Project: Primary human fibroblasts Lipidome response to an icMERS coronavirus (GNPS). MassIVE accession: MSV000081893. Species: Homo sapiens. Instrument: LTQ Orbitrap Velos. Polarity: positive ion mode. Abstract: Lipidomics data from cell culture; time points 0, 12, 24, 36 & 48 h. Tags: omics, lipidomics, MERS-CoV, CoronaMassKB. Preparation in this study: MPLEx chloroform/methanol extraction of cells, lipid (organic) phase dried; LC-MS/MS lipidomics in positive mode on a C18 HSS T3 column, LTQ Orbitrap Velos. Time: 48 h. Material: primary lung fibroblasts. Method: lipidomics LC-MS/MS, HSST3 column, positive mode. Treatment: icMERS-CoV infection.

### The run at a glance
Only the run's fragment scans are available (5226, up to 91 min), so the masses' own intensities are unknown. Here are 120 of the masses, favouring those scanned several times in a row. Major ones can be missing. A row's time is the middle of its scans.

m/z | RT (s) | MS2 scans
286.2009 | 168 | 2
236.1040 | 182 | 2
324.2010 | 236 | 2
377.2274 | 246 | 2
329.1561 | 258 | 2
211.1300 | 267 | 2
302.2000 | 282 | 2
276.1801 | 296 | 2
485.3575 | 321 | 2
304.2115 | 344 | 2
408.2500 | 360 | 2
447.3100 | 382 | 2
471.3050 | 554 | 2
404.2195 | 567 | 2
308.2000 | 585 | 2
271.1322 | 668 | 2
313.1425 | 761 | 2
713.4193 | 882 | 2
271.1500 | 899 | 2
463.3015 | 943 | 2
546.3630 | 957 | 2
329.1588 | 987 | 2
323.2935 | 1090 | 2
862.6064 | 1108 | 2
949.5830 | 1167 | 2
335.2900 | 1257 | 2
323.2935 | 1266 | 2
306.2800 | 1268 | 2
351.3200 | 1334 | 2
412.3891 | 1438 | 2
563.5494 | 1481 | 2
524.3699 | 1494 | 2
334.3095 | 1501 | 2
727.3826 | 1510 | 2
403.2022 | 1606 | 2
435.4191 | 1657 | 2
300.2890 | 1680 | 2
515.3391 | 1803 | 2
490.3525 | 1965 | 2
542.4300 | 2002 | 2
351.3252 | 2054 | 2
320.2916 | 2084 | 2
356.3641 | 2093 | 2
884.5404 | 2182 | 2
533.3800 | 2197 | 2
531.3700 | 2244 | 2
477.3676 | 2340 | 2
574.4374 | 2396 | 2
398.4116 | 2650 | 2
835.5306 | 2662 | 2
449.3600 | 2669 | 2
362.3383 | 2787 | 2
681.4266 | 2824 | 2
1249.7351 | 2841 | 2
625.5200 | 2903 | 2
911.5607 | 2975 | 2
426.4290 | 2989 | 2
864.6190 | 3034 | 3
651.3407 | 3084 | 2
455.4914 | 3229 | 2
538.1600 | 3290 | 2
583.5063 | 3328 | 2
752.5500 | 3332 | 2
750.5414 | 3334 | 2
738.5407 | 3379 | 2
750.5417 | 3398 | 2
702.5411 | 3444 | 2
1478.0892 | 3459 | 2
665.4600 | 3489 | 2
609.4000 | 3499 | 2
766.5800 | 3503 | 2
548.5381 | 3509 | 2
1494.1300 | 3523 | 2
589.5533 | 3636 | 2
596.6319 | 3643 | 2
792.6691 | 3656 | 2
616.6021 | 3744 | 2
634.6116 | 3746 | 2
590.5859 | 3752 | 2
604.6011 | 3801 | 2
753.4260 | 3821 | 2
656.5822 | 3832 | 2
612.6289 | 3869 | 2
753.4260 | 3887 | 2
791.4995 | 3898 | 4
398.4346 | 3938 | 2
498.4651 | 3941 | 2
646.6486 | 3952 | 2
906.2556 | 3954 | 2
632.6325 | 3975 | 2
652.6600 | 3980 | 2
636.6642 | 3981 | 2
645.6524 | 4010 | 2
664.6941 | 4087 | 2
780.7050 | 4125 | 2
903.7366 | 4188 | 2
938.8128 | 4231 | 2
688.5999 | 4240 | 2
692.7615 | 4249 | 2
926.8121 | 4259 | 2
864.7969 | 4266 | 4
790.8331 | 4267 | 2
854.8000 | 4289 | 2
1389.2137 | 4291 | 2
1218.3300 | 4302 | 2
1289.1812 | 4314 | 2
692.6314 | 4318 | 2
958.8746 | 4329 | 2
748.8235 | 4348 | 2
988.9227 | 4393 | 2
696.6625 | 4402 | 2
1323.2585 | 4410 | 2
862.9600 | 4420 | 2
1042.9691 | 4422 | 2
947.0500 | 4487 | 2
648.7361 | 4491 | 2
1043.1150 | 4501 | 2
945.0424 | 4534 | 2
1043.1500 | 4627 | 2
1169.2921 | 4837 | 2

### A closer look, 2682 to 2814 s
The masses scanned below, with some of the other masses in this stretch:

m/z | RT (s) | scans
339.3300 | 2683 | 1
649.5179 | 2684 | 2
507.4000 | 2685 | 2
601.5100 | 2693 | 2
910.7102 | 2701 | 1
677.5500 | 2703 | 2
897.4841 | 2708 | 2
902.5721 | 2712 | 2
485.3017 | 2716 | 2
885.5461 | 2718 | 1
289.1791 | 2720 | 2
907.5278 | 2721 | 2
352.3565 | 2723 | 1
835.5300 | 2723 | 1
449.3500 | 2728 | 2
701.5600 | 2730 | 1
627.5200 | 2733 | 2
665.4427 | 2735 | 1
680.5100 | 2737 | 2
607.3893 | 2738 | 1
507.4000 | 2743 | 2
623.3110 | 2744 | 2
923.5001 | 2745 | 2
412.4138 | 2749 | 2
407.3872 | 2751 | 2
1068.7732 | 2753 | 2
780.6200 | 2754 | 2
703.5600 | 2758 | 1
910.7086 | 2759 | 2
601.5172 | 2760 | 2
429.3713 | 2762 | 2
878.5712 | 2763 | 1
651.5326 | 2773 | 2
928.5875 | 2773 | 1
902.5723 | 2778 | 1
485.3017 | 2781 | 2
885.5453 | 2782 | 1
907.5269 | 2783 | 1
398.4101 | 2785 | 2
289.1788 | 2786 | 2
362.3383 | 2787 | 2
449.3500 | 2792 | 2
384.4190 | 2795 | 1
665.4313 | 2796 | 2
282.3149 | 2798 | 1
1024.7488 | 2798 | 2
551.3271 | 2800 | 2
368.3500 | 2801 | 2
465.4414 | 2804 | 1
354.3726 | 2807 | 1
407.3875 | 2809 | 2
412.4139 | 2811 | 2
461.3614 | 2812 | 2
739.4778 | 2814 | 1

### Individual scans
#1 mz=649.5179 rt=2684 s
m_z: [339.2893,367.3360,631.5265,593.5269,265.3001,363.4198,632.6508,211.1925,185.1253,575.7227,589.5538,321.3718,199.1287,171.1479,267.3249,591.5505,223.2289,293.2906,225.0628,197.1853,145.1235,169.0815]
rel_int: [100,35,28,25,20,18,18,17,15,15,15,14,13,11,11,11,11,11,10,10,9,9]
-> Best ion formula, uncertain: C43H69O4+.

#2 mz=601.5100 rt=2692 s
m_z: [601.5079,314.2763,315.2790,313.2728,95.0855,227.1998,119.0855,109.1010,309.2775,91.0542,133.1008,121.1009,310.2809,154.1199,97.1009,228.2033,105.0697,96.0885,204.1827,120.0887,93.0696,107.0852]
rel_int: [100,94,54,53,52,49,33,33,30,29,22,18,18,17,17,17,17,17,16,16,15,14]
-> Small ions: 133.1008 C10H13+, 121.1009 C9H13+, 119.0855 C9H11+, 109.1010 C8H13+, 107.0852 C8H11+, 105.0697 C8H9+, 97.1009 C7H13+, 95.0855 C7H11+, 93.0696 C7H9+, 91.0542 C7H7+. Often a marker: 91.0542 (benzyl or tropylium); isomers are possible.

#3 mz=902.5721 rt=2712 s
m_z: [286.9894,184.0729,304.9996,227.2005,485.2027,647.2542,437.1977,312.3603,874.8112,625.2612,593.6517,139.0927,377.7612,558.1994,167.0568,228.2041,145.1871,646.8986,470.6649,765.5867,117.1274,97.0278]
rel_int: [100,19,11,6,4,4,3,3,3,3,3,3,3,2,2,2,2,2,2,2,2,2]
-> Tentatively the lipid PI 38:5 (C47H81O13P, [M+NH4]+). This scan alone may not settle the call. Estimated probability 0.51.
Peak assignments:
227.2005 = C14H27O2+
184.0729 = C5H15NO4P+

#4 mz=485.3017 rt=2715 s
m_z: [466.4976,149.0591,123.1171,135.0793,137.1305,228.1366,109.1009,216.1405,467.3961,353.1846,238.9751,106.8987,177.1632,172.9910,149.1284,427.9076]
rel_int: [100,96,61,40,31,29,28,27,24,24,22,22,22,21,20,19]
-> Small ions: 123.1171 C9H15+, 109.1009 C8H13+.

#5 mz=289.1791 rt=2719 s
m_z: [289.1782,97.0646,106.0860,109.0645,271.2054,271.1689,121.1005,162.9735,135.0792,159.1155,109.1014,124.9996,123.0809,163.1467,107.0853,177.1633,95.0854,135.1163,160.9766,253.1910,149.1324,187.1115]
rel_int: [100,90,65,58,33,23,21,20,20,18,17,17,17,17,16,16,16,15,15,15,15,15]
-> C18H25O3+; most likely C18H24O3 as [M+H]+. No structure assigned. Estimated probability 0.84. Class: Steroids and steroid derivatives.
Candidates for C18H24O3 [M+H]+, with the chance of each:
35% CC12CCC3C(CCC4=CC(=O)CCC43C)C1COC2=O
12% CC12CCC3C(CCC4=CC(=O)CC43C)C1CCC(=O)O2
7% CC12CCC3C(CC(=O)C4=CC(=O)CCC43C)C1COC2
4% CC12CCC3C(CC(=O)C4=CC(=O)CCC43C)C1CCO2
42% something else
Peak assignments:
289.1782 = C18H25O3+ (precursor)
271.1689 = C18H23O2+ (H2O lost)
187.1115 = C13H15O+
177.1633 = C13H21+
149.1324 = C11H17+
135.1163 = C10H15+
123.0809 = C8H11O+
121.1005 = C9H13+
109.1014 = C8H13+
109.0645 = C7H9O+
107.0853 = C8H11+
97.0646 = C6H9O+
95.0854 = C7H11+

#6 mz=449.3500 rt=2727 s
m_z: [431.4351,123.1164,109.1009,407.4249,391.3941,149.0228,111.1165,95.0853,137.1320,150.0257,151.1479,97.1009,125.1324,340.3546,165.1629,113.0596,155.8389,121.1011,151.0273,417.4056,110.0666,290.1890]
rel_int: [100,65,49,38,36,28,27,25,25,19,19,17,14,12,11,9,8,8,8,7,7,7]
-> Small ions: 165.1629 C12H21+, 151.1479 C11H19+, 137.1320 C10H17+, 125.1324 C9H17+, 123.1164 C9H15+, 121.1011 C9H13+, 111.1165 C8H15+, 109.1009 C8H13+, 97.1009 C7H13+, 95.0853 C7H11+.

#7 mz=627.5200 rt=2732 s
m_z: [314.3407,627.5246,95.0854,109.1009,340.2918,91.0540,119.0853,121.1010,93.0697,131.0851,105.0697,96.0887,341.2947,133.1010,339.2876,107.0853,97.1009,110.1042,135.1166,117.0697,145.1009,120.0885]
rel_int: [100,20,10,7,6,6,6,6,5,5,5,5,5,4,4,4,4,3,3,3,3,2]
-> Small ions: 121.1010 C9H13+, 119.0853 C9H11+, 109.1009 C8H13+, 95.0854 C7H11+, 91.0540 C7H7+.

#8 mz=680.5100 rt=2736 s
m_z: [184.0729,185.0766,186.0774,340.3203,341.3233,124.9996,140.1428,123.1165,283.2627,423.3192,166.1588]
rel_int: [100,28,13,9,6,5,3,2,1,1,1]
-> Likely the lipid PC 28:0 (C36H72NO8P, [M+H]+). The selected precursor is its M+2 isotope peak. Estimated probability 0.74.

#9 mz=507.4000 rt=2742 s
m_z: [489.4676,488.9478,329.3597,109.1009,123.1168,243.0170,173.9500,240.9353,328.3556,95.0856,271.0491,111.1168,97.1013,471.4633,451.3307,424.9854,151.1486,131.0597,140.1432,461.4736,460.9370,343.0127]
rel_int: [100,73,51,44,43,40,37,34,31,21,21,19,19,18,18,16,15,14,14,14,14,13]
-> Best ion formula, uncertain: C29H56NaO5+.

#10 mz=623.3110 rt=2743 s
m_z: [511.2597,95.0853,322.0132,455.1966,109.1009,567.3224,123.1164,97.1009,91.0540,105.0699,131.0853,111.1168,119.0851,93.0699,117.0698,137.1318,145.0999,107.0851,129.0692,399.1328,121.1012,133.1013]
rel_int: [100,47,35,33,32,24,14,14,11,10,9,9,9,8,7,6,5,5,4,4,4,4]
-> Small ions: 137.1318 C10H17+, 131.0853 C10H11+, 123.1164 C9H15+, 119.0851 C9H11+, 117.0698 C9H9+, 111.1168 C8H15+, 109.1009 C8H13+, 105.0699 C8H9+, 97.1009 C7H13+, 95.0853 C7H11+, 93.0699 C7H9+, 91.0540 C7H7+.

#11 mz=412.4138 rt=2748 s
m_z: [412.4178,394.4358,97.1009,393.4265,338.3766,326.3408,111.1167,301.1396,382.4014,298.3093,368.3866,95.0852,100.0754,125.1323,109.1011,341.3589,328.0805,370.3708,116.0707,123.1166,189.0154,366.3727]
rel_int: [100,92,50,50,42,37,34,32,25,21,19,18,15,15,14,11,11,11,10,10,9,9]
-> Small ions: 125.1323 C9H17+, 123.1166 C9H15+, 116.0707 C5H10NO2+, 111.1167 C8H15+, 109.1011 C8H13+, 97.1009 C7H13+, 95.0852 C7H11+.

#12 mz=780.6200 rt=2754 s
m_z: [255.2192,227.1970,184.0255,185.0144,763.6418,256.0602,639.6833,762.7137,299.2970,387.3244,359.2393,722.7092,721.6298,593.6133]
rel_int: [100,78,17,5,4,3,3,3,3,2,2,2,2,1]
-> Ion formula C42H86NO11+; adduct and structure open. Estimated probability 0.95. Class: Glycerolipids. This scan alone may not settle the call.

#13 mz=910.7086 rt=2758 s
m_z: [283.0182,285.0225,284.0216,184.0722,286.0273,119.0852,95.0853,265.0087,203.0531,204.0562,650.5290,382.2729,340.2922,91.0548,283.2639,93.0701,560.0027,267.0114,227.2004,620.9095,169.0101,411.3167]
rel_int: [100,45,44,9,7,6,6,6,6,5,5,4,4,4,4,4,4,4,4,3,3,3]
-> Small ions: 119.0852 C9H11+, 95.0853 C7H11+.

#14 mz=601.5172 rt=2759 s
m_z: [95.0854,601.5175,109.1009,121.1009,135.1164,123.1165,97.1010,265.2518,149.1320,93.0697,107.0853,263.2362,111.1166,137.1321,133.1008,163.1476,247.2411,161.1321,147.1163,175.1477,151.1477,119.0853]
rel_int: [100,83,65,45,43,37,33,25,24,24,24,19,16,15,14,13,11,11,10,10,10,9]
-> C39H69O4+; most likely C39H70O5 as [M+H-H2O]+. No structure assigned. Estimated probability 0.84.
Peak assignments:
601.5175 = C39H69O4+ (precursor)
265.2518 = C18H33O+
263.2362 = C18H31O+
247.2411 = C18H31+
175.1477 = C13H19+
163.1476 = C12H19+
161.1321 = C12H17+
151.1477 = C11H19+
149.1320 = C11H17+
147.1163 = C11H15+
137.1321 = C10H17+
135.1164 = C10H15+
133.1008 = C10H13+
123.1165 = C9H15+
121.1009 = C9H13+
119.0853 = C9H11+
111.1166 = C8H15+
109.1009 = C8H13+
107.0853 = C8H11+
97.1010 = C7H13+
95.0854 = C7H11+
93.0697 = C7H9+

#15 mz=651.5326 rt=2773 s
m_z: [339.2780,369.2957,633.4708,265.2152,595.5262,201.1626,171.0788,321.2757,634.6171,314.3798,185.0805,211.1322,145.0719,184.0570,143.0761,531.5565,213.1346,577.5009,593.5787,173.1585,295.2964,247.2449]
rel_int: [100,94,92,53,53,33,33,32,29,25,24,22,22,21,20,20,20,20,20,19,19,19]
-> Best ion formula, uncertain: C43H71O4+. This scan alone may not settle the call. Much of the strong signal is not assigned to this ion.

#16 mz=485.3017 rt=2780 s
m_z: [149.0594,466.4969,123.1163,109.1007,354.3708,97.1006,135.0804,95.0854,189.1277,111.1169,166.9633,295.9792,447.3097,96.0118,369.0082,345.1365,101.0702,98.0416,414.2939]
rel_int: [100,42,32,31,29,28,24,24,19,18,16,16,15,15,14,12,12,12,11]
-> Small ions: 135.0804 C9H11O+, 123.1163 C9H15+, 111.1169 C8H15+, 109.1007 C8H13+, 101.0702 C4H9N2O+, 97.1006 C7H13+, 95.0854 C7H11+.

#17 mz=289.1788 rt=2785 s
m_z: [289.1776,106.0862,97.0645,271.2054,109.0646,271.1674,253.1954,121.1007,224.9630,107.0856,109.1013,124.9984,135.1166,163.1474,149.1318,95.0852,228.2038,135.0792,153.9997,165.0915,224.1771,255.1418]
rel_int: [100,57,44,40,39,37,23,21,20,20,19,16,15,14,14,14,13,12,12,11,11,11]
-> Best ion formula, uncertain: C18H25O3+.

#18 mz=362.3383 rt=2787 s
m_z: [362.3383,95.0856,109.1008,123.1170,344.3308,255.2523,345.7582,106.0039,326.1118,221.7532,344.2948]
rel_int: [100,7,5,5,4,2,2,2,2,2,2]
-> Small ions: 123.1170 C9H15+, 109.1008 C8H13+, 95.0856 C7H11+.

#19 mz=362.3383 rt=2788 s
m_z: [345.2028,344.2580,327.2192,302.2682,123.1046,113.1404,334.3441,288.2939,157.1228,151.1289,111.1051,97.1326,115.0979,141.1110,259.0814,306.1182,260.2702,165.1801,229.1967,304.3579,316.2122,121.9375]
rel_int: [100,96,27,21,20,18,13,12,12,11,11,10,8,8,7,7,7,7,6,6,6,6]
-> Best ion formula, uncertain: C24H44NO+. This scan alone may not settle the call.

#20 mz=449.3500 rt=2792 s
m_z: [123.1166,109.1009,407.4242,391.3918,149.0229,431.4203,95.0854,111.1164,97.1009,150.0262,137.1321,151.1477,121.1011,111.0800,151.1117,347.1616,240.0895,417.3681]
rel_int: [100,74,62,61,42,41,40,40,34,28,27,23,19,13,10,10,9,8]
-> Small ions: 151.1477 C11H19+, 151.1117 C10H15O+, 137.1321 C10H17+, 123.1166 C9H15+, 121.1011 C9H13+, 111.1164 C8H15+, 109.1009 C8H13+, 97.1009 C7H13+, 95.0854 C7H11+.

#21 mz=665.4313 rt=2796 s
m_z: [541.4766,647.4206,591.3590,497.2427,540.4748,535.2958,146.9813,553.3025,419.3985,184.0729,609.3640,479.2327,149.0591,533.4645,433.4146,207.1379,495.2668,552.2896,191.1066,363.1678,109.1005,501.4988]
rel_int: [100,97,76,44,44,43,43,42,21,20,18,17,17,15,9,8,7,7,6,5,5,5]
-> Precursor loses H2O to 647.4206. Small ions: 109.1005 C8H13+.

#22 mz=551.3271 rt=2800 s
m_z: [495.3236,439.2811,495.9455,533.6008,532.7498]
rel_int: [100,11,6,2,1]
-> Ion formula C34H48O4P+; adduct and structure open. This scan alone may not settle the call. Much of the strong signal is not assigned to this ion.

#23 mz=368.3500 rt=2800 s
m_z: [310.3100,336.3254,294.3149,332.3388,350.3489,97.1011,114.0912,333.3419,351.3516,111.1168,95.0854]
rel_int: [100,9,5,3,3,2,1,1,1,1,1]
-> Best ion formula, uncertain: C23H46NO2+. Estimated probability 0.84.
Candidates for C23H45NO2 [M+H]+, with the chance of each:
12% N-(2-prop-2-enoxyethyl)octadecanamide, C=CCOCCNC(=O)CCCCCCCCCCCCCCCCC
4% N-(1-hydroxypropyl)-3,7,11,15-tetramethylhexadec-2-enamide, CCC(O)NC(=O)C=C(C)CCCC(C)CCCC(C)CCCC(C)C
84% something else
Peak assignments:
336.3254 = C22H42NO+ (CH4O lost)
310.3100 = C20H40NO+ (C3H6O lost)
294.3149 = C20H40N+ (C3H6O2 lost)

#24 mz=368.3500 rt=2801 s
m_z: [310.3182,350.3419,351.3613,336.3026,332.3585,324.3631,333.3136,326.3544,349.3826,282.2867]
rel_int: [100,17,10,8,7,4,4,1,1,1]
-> Best ion formula, uncertain: C23H46NO2+. Much of the strong signal is not assigned to this ion.

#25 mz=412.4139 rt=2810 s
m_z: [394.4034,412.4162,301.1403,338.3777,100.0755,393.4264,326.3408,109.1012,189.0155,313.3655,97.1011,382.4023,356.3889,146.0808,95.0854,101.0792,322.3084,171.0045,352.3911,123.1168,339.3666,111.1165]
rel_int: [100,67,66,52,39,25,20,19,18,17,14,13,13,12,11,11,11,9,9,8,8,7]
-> Best ion formula, uncertain: C26H54NO2+. This scan alone may not settle the call. Estimated probability 0.71.
Peak assignments:
412.4162 = C26H54NO2+ (precursor)
394.4034 = C26H52NO+ (H2O lost)
382.4023 = C25H52NO+ (CH2O lost)
356.3889 = C23H50NO+ (C3H4O lost)
352.3911 = C24H50N+ (C2H4O2 lost)
338.3777 = C23H48N+ (C3H6O2 lost)
326.3408 = C21H44NO+ (C5H10O lost)
123.1168 = C9H15+
111.1165 = C8H15+
109.1012 = C8H13+
97.1011 = C7H13+
95.0854 = C7H11+

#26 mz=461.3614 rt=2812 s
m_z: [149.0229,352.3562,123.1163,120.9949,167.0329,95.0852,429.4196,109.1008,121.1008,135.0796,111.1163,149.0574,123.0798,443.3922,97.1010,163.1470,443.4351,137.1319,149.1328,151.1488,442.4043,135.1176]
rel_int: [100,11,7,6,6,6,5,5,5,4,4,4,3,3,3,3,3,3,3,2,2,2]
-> C29H49O4+; most likely C29H48O4 as [M+H]+. No structure assigned. Estimated probability 0.82. Class: Benzene and substituted derivatives.
Candidates for C29H48O4 [M+H]+, with the chance of each:
21% 1-O-decyl 2-O-undecyl benzene-1,2-dicarboxylate, CCCCCCCCCCCOC(=O)c1ccccc1C(=O)OCCCCCCCCCC
9% 1-O-decyl 2-O-(9-methyldecyl) benzene-1,2-dicarboxylate, CCCCCCCCCCOC(=O)c1ccccc1C(=O)OCCCCCCCCC(C)C
5% 2-O-(8-methylnonyl) 1-O-undecyl benzene-1,2-dicarboxylate, CCCCCCCCCCCOC(=O)c1ccccc1C(=O)OCCCCCCCC(C)C
3% 2-O-heptan-2-yl 1-O-tetradecyl benzene-1,2-dicarboxylate, CCCCCCCCCCCCCCOC(=O)c1ccccc1C(=O)OC(C)CCCCC
62% something else
Peak assignments:
167.0329 = C8H7O4+
149.0229 = C8H5O3+
135.0796 = C9H11O+
123.1163 = C9H15+
121.1008 = C9H13+
111.1163 = C8H15+
109.1008 = C8H13+
95.0852 = C7H11+

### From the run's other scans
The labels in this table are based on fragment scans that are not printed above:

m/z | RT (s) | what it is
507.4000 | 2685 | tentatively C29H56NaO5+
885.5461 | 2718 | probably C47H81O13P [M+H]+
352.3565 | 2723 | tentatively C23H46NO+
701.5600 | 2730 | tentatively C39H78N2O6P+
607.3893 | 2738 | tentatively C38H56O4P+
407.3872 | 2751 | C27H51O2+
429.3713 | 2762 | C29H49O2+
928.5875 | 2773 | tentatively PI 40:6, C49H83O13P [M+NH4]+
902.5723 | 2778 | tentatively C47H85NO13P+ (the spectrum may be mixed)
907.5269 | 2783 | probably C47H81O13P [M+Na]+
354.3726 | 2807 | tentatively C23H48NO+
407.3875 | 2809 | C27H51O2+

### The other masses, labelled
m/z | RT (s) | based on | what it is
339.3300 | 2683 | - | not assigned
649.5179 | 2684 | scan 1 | tentatively C43H69O4+
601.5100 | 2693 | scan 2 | not assigned
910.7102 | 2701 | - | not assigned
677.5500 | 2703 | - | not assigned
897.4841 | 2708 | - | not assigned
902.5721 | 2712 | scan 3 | tentatively PI 38:5, C47H81O13P [M+NH4]+
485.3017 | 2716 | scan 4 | not assigned
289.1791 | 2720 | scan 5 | probably C18H24O3 [M+H]+
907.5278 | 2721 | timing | probably [M+Na]+ of the molecule that gives 885.5461 (C47H81O13P)
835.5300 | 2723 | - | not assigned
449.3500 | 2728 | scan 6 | not assigned
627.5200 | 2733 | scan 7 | not assigned
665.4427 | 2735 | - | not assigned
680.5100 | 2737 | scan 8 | perhaps an isotope peak of C36H73NO8P+
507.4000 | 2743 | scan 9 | tentatively C29H56NaO5+
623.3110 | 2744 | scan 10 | not assigned
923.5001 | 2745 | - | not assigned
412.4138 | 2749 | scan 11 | not assigned
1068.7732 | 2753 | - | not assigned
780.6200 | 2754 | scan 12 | probably C42H86NO11+
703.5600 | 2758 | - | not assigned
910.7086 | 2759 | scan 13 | not assigned
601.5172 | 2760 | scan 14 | probably C39H70O5 [M+H-H2O]+
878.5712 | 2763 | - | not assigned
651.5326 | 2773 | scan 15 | tentatively C43H71O4+ (the spectrum may be mixed)
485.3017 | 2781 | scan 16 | not assigned
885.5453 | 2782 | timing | probably [M+H]+ of the molecule that gives 907.5269 (C47H81O13P)
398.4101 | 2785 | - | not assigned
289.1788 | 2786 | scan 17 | tentatively C18H25O3+
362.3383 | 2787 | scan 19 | tentatively C24H44NO+
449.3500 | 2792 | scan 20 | not assigned
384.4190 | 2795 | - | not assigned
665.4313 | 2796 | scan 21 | not assigned
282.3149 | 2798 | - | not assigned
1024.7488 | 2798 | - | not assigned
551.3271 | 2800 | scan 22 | probably C34H48O4P+ (the spectrum may be mixed)
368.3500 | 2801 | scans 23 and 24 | tentatively C23H46NO2+
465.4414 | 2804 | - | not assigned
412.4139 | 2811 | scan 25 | tentatively C26H54NO2+
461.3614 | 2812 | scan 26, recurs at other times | probably C29H48O4 [M+H]+ (perhaps background, or a peak's tail)
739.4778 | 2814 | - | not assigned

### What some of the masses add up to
- At 2718 s, 2 masses probably come from one molecule, C47H81O13P: 885.5461 [M+H]+ and 907.5278 [M+Na]+.
- At 2783 s, 2 masses probably come from one molecule, C47H81O13P: 907.5269 [M+Na]+ and 885.5453 [M+H]+.